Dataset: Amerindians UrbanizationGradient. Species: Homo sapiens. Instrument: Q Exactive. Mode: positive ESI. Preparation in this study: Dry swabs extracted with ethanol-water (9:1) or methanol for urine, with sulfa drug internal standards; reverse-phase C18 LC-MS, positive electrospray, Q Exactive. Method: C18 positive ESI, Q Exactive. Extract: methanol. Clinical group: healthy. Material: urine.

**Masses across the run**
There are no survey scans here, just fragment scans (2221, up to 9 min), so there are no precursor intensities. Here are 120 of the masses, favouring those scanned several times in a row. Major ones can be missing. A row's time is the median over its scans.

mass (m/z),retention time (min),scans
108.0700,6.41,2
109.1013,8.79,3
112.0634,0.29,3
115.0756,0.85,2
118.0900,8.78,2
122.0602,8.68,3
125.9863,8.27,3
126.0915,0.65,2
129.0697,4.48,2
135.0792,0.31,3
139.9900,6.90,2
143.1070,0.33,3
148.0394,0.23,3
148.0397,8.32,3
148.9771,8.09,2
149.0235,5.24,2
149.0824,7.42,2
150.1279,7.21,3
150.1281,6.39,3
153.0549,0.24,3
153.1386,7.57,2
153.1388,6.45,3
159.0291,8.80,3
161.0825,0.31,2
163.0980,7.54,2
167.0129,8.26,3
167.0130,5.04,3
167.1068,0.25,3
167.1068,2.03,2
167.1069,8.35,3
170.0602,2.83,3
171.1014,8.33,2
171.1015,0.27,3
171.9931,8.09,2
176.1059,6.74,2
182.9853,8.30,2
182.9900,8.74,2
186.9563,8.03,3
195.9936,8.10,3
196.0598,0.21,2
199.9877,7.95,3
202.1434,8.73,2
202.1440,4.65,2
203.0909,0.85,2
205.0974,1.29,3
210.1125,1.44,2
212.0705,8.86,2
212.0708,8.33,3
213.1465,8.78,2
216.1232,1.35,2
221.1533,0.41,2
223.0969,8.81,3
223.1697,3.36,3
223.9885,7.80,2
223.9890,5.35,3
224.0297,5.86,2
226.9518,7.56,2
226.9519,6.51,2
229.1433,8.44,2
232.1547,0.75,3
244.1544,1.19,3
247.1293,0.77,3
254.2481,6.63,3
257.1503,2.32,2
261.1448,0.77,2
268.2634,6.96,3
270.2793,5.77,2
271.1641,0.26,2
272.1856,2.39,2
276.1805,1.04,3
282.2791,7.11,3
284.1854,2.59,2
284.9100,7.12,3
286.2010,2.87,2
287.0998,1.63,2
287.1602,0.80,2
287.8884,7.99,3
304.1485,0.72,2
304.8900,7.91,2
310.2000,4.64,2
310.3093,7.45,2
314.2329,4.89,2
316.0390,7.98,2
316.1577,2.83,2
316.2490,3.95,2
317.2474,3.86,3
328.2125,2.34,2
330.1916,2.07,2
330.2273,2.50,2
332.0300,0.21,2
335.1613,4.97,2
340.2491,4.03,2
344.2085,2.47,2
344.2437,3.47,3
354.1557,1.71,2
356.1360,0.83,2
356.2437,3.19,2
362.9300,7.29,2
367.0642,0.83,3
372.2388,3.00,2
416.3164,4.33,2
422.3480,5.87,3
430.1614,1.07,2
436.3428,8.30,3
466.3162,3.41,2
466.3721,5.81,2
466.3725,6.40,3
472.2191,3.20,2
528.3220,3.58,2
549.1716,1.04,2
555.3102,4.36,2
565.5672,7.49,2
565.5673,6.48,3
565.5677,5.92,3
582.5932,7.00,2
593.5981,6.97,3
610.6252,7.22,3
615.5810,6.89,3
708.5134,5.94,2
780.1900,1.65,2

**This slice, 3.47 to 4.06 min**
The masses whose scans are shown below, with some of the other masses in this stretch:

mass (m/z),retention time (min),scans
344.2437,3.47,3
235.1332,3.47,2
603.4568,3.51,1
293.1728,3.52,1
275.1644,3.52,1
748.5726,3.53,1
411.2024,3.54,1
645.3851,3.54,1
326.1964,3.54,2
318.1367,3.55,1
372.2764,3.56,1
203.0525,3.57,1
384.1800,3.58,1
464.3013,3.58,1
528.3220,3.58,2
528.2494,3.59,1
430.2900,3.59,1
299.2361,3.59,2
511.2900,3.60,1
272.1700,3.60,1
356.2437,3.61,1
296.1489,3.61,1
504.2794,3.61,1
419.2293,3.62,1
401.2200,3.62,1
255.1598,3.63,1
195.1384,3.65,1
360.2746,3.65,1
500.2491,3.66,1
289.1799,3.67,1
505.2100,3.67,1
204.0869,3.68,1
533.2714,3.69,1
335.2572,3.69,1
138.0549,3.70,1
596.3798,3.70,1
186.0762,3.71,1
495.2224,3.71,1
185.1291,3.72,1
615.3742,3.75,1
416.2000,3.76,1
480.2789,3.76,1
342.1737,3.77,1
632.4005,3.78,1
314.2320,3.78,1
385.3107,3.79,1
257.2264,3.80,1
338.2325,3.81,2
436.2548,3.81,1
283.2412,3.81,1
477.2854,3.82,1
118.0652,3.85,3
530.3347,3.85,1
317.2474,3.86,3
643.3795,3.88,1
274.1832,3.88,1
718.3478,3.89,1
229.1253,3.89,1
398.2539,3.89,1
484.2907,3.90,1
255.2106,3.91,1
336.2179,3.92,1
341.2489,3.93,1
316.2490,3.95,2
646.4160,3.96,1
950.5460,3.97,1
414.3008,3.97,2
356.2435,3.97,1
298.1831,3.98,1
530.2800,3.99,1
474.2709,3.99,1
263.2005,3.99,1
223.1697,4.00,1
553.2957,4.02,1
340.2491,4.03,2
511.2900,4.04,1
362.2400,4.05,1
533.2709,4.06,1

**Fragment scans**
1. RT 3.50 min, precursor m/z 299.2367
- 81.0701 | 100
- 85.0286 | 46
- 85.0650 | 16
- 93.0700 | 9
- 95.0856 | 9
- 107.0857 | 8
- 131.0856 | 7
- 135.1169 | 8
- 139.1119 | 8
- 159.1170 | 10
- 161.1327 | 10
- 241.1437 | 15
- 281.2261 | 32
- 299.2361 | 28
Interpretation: Tentatively pregnenolone, CC(=O)C1CCC2C3CC=C4CC(O)CCC4(C)C3CCC12C (C21H32O2, [M+H-H2O]+). Confidence 0.66.
Ranked candidates:
- pregnenolone, CC(=O)C1CCC2C3CC=C4CC(O)CCC4(C)C3CCC12C as [M+H-H2O]+: 66%
- CC(=O)C1CCC2C3C=CC4=CCCCC4(C)C3CCC12C as [M+H]+: 16%
- none of these: 18%
Peaks:
- 81.0701 C6H9+
- 85.0650 C5H9O+
- 93.0700 C7H9+
- 95.0856 C7H11+
- 107.0857 C8H11+
- 131.0856 C10H11+
- 135.1169 C10H15+
- 139.1119 C9H15O+
- 159.1170 C12H15+
- 161.1327 C12H17+
- 281.2261 C21H29+ loss of H2O
- 299.2361 precursor

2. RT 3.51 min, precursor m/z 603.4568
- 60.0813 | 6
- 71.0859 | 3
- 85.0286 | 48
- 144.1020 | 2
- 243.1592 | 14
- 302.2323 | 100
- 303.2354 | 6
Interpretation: Composition C32H63N2O8+; not identified further. Confidence 0.97.
Peaks:
- 60.0813 C3H10N+
- 85.0286 C4H5O2+
- 243.1592 C13H23O4+
- 302.2323 C16H32NO4+

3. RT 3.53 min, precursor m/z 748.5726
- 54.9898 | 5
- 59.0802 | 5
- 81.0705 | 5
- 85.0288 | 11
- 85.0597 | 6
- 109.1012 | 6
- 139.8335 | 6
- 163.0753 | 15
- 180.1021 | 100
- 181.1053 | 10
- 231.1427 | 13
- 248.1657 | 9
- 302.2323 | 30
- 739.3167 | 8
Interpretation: Low-mass fragments fit 109.1012 C8H13+, 85.0288 C4H5O2+, 81.0705 C6H9+.

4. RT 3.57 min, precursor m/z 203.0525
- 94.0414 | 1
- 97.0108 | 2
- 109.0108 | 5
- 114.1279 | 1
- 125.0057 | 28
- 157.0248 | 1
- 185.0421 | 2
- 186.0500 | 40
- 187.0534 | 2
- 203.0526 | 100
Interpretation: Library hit: Diphenylsulfoxide; C12H10OS; [M+H]+; O=S(c1ccccc1)c1ccccc1. Regioisomers cannot be ruled out by MS2.
Peaks:
- 97.0108 C5H5S+
- 109.0108 C6H5S+ loss of C6H6O
- 125.0057 C6H5OS+ loss of C6H6
- 185.0421 C12H9S+ loss of H2O
- 186.0500 C12H10S+•
- 203.0526 precursor

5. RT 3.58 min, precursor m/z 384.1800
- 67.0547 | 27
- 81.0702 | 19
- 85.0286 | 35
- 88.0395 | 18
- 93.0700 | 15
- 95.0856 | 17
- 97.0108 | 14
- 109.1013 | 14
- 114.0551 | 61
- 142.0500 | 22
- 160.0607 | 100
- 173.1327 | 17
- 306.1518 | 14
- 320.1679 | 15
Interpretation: Precursor ion composition C22H26NO5+; no structure assigned.
Peaks:
- 67.0547 C5H7+
- 81.0702 C6H9+
- 85.0286 C4H5O2+
- 88.0395 C3H6NO2+
- 93.0700 C7H9+
- 95.0856 C7H11+
- 109.1013 C8H13+
- 114.0551 C5H8NO2+
- 142.0500 C6H8NO3+
- 160.0607 C6H10NO4+
- 173.1327 C13H17+

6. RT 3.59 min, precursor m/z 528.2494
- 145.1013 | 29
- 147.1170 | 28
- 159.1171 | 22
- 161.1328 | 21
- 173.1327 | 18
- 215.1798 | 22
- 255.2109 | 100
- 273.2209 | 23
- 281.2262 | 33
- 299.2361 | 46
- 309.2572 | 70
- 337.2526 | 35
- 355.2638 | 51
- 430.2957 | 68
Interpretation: Low-mass fragments fit 173.1327 C13H17+, 161.1328 C12H17+, 159.1171 C12H15+, 147.1170 C11H15+, 145.1013 C11H13+.

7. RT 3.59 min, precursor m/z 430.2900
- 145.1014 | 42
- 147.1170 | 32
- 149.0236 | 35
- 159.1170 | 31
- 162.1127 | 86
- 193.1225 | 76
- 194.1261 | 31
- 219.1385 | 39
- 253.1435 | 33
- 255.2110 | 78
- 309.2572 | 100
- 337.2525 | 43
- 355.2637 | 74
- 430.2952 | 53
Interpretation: Low-mass fragments fit 162.1127 C7H16NO3+, 159.1170 C12H15+, 147.1170 C11H15+, 145.1014 C11H13+.

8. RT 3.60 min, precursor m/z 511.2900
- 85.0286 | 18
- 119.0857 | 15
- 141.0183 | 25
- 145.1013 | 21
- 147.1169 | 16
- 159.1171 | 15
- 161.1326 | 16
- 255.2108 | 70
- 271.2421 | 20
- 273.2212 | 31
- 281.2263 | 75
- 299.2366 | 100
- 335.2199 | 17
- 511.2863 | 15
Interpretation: Likely formula C27H42O9 ([M+H]+, ion C27H43O9+). This scan alone may not settle the call. Confidence 0.85.
Peaks:
- 85.0286 C4H5O2+
- 119.0857 C9H11+
- 141.0183 C6H5O4+
- 145.1013 C11H13+
- 147.1169 C11H15+
- 159.1171 C12H15+
- 161.1326 C12H17+
- 255.2108 C19H27+
- 271.2421 C20H31+
- 273.2212 C19H29O+
- 281.2263 C21H29+
- 299.2366 C21H31O+
- 511.2863 precursor

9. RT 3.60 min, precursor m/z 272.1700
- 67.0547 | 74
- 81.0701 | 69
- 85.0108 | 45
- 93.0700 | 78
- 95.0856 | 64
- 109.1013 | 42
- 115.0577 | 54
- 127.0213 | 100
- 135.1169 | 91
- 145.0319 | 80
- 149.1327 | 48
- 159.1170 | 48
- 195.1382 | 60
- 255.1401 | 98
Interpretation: Low-mass fragments fit 149.1327 C11H17+, 81.0701 C6H9+, 67.0547 C5H7+.

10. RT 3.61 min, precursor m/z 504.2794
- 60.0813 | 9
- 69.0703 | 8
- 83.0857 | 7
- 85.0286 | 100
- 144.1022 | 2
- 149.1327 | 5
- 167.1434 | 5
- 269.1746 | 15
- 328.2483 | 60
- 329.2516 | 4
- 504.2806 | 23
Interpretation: Best ion formula, uncertain: C24H42NO10+. This scan alone may not settle the call. Confidence 0.75.
Peaks:
- 60.0813 C3H10N+
- 69.0703 C5H9+
- 83.0857 C6H11+
- 85.0286 C4H5O2+
- 149.1327 C11H17+
- 167.1434 C11H19O+
- 269.1746 C15H25O4+
- 328.2483 C18H34NO4+
- 504.2806 precursor

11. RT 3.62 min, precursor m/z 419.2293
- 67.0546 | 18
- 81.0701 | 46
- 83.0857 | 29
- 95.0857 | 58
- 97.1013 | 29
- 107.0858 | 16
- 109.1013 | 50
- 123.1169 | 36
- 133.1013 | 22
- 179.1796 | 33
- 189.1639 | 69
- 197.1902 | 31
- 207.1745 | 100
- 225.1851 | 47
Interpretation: Likely formula C20H34O9 ([M+H]+, ion C20H35O9+). Confidence 0.86.
Peaks:
- 67.0546 C5H7+
- 81.0701 C6H9+
- 83.0857 C6H11+
- 95.0857 C7H11+
- 97.1013 C7H13+
- 107.0858 C8H11+
- 109.1013 C8H13+
- 123.1169 C9H15+
- 133.1013 C10H13+
- 179.1796 C13H23+
- 189.1639 C14H21+
- 197.1902 C13H25O+
- 207.1745 C14H23O+
- 225.1851 C14H25O2+

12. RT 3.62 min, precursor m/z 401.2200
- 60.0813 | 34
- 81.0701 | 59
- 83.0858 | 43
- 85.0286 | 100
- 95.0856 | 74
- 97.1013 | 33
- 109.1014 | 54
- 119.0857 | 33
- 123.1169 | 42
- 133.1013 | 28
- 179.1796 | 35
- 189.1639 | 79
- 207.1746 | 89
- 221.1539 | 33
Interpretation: Comes out with scan 11, and together they fit one molecule, C20H34O9, as [M+H]+ there and [M+H-H2O]+ here. Going by this scan only: Low-mass fragments fit 133.1013 C10H13+, 123.1169 C9H15+, 119.0857 C9H11+, 109.1014 C8H13+, 97.1013 C7H13+, 95.0856 C7H11+, 85.0286 C4H5O2+, 83.0858 C6H11+, 81.0701 C6H9+, 60.0813 C3H10N+. Often a marker: 85.0286 (the acylcarnitine marker); isomers are possible.

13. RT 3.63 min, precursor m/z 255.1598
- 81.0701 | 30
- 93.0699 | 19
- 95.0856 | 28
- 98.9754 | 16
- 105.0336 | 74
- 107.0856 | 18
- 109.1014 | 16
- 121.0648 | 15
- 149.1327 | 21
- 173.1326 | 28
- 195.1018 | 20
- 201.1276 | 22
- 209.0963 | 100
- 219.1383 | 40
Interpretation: Composition C14H23O4+; not identified further. Confidence 1.00.
Peaks:
- 81.0701 C6H9+
- 93.0699 C7H9+
- 95.0856 C7H11+
- 105.0336 C7H5O+
- 107.0856 C8H11+
- 109.1014 C8H13+
- 121.0648 C8H9O+
- 149.1327 C11H17+
- 173.1326 C13H17+
- 195.1018 C11H15O3+ loss of C3H8O
- 201.1276 C14H17O+ loss of 3 H2O
- 219.1383 C14H19O2+ loss of 2 H2O

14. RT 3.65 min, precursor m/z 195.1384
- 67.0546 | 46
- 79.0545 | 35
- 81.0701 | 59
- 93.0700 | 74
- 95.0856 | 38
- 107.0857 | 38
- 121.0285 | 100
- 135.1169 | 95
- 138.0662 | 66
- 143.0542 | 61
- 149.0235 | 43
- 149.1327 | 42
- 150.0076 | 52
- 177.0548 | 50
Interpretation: Losses from the precursor: CH2O2 to 149.1327, C2H4O2 to 135.1169. Low-mass fragments fit 149.1327 C11H17+, 138.0662 C6H8N3O+, 135.1169 C10H15+, 107.0857 C8H11+, 95.0856 C7H11+, 93.0700 C7H9+, 81.0701 C6H9+, 79.0545 C6H7+, 67.0546 C5H7+.

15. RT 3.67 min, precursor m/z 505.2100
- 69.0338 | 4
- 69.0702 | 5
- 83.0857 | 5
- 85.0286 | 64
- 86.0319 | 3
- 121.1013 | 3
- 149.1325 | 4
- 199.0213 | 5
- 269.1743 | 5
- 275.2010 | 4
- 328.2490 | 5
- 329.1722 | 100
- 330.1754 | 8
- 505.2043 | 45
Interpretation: Low-mass fragments fit 85.0286 C4H5O2+, 69.0702 C5H9+.

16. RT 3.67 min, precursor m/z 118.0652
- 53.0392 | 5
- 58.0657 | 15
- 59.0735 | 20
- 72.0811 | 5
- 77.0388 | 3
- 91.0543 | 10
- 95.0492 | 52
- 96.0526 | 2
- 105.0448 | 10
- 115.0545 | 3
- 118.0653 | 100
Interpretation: Composition C8H8N+; not identified further.

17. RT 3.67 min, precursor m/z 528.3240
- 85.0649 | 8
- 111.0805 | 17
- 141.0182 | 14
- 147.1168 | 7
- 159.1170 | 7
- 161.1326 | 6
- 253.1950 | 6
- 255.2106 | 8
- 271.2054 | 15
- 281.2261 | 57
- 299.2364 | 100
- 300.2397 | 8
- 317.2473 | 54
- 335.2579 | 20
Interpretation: Low-mass fragments fit 161.1326 C12H17+, 159.1170 C12H15+, 147.1168 C11H15+, 111.0805 C7H11O+, 85.0649 C5H9O+.

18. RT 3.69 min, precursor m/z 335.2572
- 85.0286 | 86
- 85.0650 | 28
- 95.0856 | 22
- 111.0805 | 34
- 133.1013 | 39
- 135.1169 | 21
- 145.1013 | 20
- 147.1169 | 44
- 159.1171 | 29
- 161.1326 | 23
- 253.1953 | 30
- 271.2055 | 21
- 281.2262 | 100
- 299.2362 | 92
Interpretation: Composition C21H35O3+; not identified further. Confidence 1.00.
Peaks:
- 85.0286 C4H5O2+
- 85.0650 C5H9O+
- 95.0856 C7H11+
- 111.0805 C7H11O+
- 133.1013 C10H13+
- 135.1169 C10H15+
- 145.1013 C11H13+
- 147.1169 C11H15+
- 159.1171 C12H15+
- 161.1326 C12H17+
- 253.1953 C19H25+
- 271.2055 C19H27O+
- 281.2262 C21H29+ loss of 3 H2O
- 299.2362 C21H31O+ loss of 2 H2O

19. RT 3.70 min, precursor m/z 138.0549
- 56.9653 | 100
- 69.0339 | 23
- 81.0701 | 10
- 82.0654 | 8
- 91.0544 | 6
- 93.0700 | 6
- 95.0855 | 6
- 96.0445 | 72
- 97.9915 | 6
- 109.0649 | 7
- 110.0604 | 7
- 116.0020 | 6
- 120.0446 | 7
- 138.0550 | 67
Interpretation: Best ion formula, uncertain: C7H8NO2+.

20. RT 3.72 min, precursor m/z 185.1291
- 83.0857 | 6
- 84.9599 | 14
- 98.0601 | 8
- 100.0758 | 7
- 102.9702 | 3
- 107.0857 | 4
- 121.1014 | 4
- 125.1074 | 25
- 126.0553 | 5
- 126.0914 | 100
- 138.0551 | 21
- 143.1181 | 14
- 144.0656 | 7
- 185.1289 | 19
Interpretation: Likely formula C9H16N2O2 ([M+H]+, ion C9H17N2O2+). Confidence 0.86.
Ranked candidates for C9H16N2O2 [M+H]+:
- N-[3-(2-oxopyrrolidin-1-yl)propyl]acetamide, CC(=O)NCCCN1CCCC1=O: 42%
- none of these: 58%
Peaks:
- 83.0857 C6H11+
- 98.0601 C5H8NO+ loss of C4H9NO
- 100.0758 C5H10NO+ loss of C4H7NO
- 125.1074 C7H13N2+ loss of C2H4O2
- 126.0553 C6H8NO2+ loss of C3H9N
- 126.0914 C7H12NO+ loss of C2H5NO
- 143.1181 C7H15N2O+ loss of C2H2O
- 185.1289 precursor

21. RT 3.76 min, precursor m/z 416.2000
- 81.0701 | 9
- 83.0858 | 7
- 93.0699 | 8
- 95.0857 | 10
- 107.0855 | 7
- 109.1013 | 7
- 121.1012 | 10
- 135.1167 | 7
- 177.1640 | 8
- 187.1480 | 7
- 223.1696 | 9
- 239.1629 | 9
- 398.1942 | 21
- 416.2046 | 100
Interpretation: Low-mass fragments fit 135.1167 C10H15+, 121.1012 C9H13+, 109.1013 C8H13+, 107.0855 C8H11+, 95.0857 C7H11+, 93.0699 C7H9+, 83.0858 C6H11+, 81.0701 C6H9+.

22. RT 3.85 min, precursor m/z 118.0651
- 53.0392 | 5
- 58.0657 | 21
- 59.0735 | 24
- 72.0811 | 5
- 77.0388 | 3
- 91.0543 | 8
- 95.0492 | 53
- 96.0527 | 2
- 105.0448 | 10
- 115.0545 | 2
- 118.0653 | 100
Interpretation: Composition C8H8N+; not identified further.

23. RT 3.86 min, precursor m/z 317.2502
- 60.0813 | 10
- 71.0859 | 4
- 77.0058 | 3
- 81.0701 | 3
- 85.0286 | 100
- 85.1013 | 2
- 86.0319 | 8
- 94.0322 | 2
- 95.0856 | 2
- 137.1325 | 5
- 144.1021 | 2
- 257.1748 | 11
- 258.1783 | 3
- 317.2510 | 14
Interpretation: Ranked ion formulas (unconfirmed): C18H37O2S+, score 0.21. Low-mass fragments fit 85.0286 C4H5O2+, 60.0813 C3H10N+. Often a marker: 85.0286 (the acylcarnitine marker); isomers are possible.

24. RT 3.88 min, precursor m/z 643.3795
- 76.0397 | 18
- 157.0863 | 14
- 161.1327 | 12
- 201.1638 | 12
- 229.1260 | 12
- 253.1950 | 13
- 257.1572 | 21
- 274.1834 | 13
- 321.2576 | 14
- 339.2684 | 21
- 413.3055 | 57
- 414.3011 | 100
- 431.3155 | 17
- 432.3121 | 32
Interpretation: Likely formula C32H51NO11 ([M+NH4]+, ion C32H55N2O11+). Confidence 0.87. Likely class: Steroids and steroid derivatives. This scan alone may not settle the call.
Peaks:
- 76.0397 C2H6NO2+
- 157.0863 C8H13O3+
- 161.1327 C12H17+
- 201.1638 C15H21+
- 253.1950 C19H25+
- 321.2576 C24H33+
- 339.2684 C24H35O+
- 413.3055 C27H41O3+
- 414.3011 C26H40NO3+
- 431.3155 C27H43O4+
- 432.3121 C26H42NO4+

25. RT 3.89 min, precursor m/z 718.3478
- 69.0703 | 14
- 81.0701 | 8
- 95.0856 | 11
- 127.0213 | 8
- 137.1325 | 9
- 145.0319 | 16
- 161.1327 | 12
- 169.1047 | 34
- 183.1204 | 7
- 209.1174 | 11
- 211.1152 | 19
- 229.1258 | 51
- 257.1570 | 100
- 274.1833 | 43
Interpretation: Ranked ion formulas (unconfirmed): C34H56NO13S+, score 0.57. Assuming C34H56NO13S+: assigned product ions: 274.1833 C14H28NO2S+, 257.1570 C14H25O2S+, 229.1258 C12H21O2S+, 211.1152 C12H19OS+, 209.1174 C12H17O3+, 183.1204 C11H19S+, 169.1047 C10H17S+, 161.1327 C12H17+, 145.0319 C6H9O2S+, 137.1325 C10H17+, 127.0213 C6H7OS+, 95.0856 C7H11+, 81.0701 C6H9+, 69.0703 C5H9+.

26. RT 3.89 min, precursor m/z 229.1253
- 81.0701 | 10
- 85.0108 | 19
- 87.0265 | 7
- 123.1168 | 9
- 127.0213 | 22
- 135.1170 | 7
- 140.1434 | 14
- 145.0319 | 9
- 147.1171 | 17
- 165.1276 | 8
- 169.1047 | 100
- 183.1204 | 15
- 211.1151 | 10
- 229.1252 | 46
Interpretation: Best ion formula, uncertain: C12H21O2S+. Confidence 0.78.
Peaks:
- 81.0701 C6H9+
- 85.0108 C4H5S+
- 87.0265 C4H7S+
- 123.1168 C9H15+
- 127.0213 C6H7OS+
- 135.1170 C10H15+ loss of C2H6O2S
- 145.0319 C6H9O2S+ loss of C6H12
- 147.1171 C11H15+
- 165.1276 C11H17O+ loss of CH4OS
- 169.1047 C10H17S+ loss of C2H4O2
- 183.1204 C11H19S+ loss of CH2O2
- 211.1151 C12H19OS+ loss of H2O
- 229.1252 precursor

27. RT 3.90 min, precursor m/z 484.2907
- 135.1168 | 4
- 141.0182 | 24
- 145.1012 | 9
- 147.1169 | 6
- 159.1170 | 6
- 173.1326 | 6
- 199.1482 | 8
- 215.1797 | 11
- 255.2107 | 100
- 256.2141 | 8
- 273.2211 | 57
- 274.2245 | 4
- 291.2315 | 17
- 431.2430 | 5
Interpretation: [M+NH4]+ of C25H38O8; probably Androsterone glucuronide, CC12CCC3C(CCC4CC(OC5OC(C(=O)O)C(O)C(O)C5O)CCC43C)C1CCC2=O or a near isomer. Confidence 0.75.
Peaks:
- 135.1168 C10H15+
- 141.0182 C6H5O4+
- 145.1012 C11H13+
- 147.1169 C11H15+
- 159.1170 C12H15+
- 173.1326 C13H17+
- 199.1482 C15H19+
- 215.1797 C16H23+
- 255.2107 C19H27+
- 273.2211 C19H29O+
- 291.2315 C19H31O2+
- 431.2430 C25H35O6+ loss of 2 H2O + NH3

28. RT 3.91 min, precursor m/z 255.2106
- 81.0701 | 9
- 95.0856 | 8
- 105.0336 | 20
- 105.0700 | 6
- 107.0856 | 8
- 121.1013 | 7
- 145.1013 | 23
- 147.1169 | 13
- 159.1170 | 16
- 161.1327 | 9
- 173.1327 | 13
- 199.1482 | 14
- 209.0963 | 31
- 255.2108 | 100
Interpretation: Best ion formula, uncertain: C19H27+. Confidence 0.74.
Ranked candidates for C19H30O2 [M+H-2H2O]+:
- CC12C=CCC1C1C(O)CC3CC(O)CCC3(C)C1CC2: 8%
- CC12CCC3C(CCC4CC(O)CCC43C)C1C=CC2O (in silico): 3%
- none of these: 89%
Peaks:
- 81.0701 C6H9+
- 95.0856 C7H11+
- 105.0700 C8H9+
- 107.0856 C8H11+
- 121.1013 C9H13+
- 145.1013 C11H13+
- 147.1169 C11H15+
- 159.1170 C12H15+ loss of C7H12
- 161.1327 C12H17+ loss of C7H10
- 173.1327 C13H17+ loss of C6H10
- 199.1482 C15H19+ loss of C4H8
- 255.2108 precursor

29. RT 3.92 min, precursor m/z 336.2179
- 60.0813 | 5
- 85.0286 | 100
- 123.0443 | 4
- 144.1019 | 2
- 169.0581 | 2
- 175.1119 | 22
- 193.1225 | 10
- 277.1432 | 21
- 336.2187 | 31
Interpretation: Best ion formula, uncertain: C19H30NO4+. Confidence 0.83.
Peaks:
- 60.0813 C3H10N+
- 85.0286 C4H5O2+
- 123.0443 C7H7O2+
- 175.1119 C12H15O+
- 193.1225 C12H17O2+
- 277.1432 C16H21O4+ loss of C3H9N
- 336.2187 precursor

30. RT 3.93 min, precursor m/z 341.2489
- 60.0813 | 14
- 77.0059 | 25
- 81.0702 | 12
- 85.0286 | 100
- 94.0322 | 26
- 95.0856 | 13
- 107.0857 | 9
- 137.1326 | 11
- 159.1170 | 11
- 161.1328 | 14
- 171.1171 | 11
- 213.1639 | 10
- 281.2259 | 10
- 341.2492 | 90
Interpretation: Best ion formula, uncertain: C23H33O2+. Confidence 0.74.
Peaks:
- 81.0702 C6H9+
- 85.0286 C4H5O2+
- 95.0856 C7H11+
- 107.0857 C8H11+
- 137.1326 C10H17+
- 159.1170 C12H15+
- 161.1328 C12H17+
- 171.1171 C13H15+
- 213.1639 C16H21+
- 281.2259 C21H29+ loss of C2H4O2
- 341.2492 precursor

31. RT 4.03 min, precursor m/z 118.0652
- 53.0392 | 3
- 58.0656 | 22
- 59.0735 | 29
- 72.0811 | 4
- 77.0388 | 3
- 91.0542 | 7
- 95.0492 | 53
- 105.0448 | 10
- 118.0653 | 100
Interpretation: Composition C8H8N+; not identified further.

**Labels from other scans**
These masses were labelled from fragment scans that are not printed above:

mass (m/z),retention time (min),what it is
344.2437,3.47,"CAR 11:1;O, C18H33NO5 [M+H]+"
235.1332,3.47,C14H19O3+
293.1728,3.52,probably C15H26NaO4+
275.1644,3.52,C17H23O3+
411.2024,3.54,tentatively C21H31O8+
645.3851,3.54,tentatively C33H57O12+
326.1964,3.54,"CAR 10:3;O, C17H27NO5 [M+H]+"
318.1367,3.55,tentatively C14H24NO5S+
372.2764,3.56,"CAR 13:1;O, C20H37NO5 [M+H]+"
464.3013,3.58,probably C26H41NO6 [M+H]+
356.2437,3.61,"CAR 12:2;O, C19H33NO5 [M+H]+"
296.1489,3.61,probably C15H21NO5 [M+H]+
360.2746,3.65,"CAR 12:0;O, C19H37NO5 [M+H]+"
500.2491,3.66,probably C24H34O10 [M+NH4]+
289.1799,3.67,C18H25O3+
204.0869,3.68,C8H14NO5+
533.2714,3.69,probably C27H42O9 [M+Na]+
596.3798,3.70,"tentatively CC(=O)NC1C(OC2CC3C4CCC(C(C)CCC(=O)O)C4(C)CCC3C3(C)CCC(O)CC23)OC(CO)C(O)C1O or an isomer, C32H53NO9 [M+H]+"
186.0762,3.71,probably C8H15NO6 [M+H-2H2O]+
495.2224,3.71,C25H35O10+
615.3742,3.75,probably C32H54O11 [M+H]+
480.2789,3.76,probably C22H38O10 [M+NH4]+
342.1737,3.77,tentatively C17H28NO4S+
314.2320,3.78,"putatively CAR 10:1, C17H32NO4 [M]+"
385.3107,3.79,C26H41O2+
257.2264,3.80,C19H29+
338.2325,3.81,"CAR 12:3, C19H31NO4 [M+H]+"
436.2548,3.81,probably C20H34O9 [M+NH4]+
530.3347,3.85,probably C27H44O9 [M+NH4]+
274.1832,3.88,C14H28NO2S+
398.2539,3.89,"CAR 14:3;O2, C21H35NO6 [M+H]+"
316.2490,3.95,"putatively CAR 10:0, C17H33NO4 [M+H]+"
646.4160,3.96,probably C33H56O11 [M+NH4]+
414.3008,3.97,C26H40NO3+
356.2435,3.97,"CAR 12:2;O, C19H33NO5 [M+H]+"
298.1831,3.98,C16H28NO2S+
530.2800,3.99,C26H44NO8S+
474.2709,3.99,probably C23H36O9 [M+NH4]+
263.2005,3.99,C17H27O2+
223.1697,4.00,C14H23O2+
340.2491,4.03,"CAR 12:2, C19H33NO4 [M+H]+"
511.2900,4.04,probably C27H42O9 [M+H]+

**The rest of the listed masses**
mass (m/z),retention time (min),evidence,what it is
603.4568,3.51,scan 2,C32H63N2O8+
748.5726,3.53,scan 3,unassigned
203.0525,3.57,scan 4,"putatively Diphenylsulfoxide, C12H10OS [M+H]+, usually a lab contaminant"
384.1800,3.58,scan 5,C22H26NO5+
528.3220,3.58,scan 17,unassigned
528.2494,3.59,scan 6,unassigned
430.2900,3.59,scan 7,unassigned
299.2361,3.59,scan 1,"tentatively pregnenolone, C21H32O2 [M+H-H2O]+"
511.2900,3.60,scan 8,probably C27H42O9 [M+H]+
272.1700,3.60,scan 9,unassigned
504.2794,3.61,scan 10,tentatively C24H42NO10+
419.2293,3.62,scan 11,probably C20H34O9 [M+H]+
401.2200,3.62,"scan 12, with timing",probably [M+H-H2O]+ of the molecule that gives 419.2293 (C20H34O9)
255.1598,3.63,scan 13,C14H23O4+
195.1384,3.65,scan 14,unassigned
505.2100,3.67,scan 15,unassigned
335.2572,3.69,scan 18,C21H35O3+
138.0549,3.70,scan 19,tentatively C7H8NO2+
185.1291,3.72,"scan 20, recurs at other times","probably C9H16N2O2 [M+H]+ (perhaps background, or a peak's tail)"
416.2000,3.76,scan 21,unassigned
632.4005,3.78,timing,probably [M+NH4]+ of the molecule that gives 615.3742 (C32H54O11)
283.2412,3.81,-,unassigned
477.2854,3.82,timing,probably [M+H-2H2O]+ of the molecule that gives 530.3347 (C27H44O9)
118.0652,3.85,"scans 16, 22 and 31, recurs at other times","probably C8H8N+ (perhaps background, or a peak's tail)"
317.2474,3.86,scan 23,unassigned
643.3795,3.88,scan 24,probably C32H51NO11 [M+NH4]+
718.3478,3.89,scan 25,unassigned
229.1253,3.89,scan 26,tentatively C12H21O2S+
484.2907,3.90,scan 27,"likely Androsterone glucuronide or an isomer, C25H38O8 [M+NH4]+"
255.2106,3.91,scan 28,tentatively C19H27+
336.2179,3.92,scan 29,tentatively C19H30NO4+
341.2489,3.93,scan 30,tentatively C23H33O2+
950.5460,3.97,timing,probably [2M+NH4]+ of the molecule that gives 484.2907 (likely Androsterone glucuronide or an isomer)
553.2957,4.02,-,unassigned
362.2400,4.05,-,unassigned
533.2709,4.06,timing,probably [M+Na]+ of the molecule that gives 511.2900 (C27H42O9)

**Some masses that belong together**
- At 3.62 min, 2 masses probably come from one molecule, C20H34O9: 419.2293 [M+H]+ and 401.2200 [M+H-H2O]+.
- At 3.75 min, 2 masses probably come from one molecule, C32H54O11: 615.3742 [M+H]+ and 632.4005 [M+NH4]+.
- At 3.85 min, 2 masses probably come from one molecule, C27H44O9: 530.3347 [M+NH4]+ and 477.2854 [M+H-2H2O]+.
- At 3.90 min, 2 masses probably come from one molecule, likely Androsterone glucuronide or an isomer (C25H38O8): 484.2907 [M+NH4]+ and 950.5460 [2M+NH4]+.
- At 4.04 min, 2 masses probably come from one molecule, C27H42O9: 511.2900 [M+H]+ and 533.2709 [M+Na]+.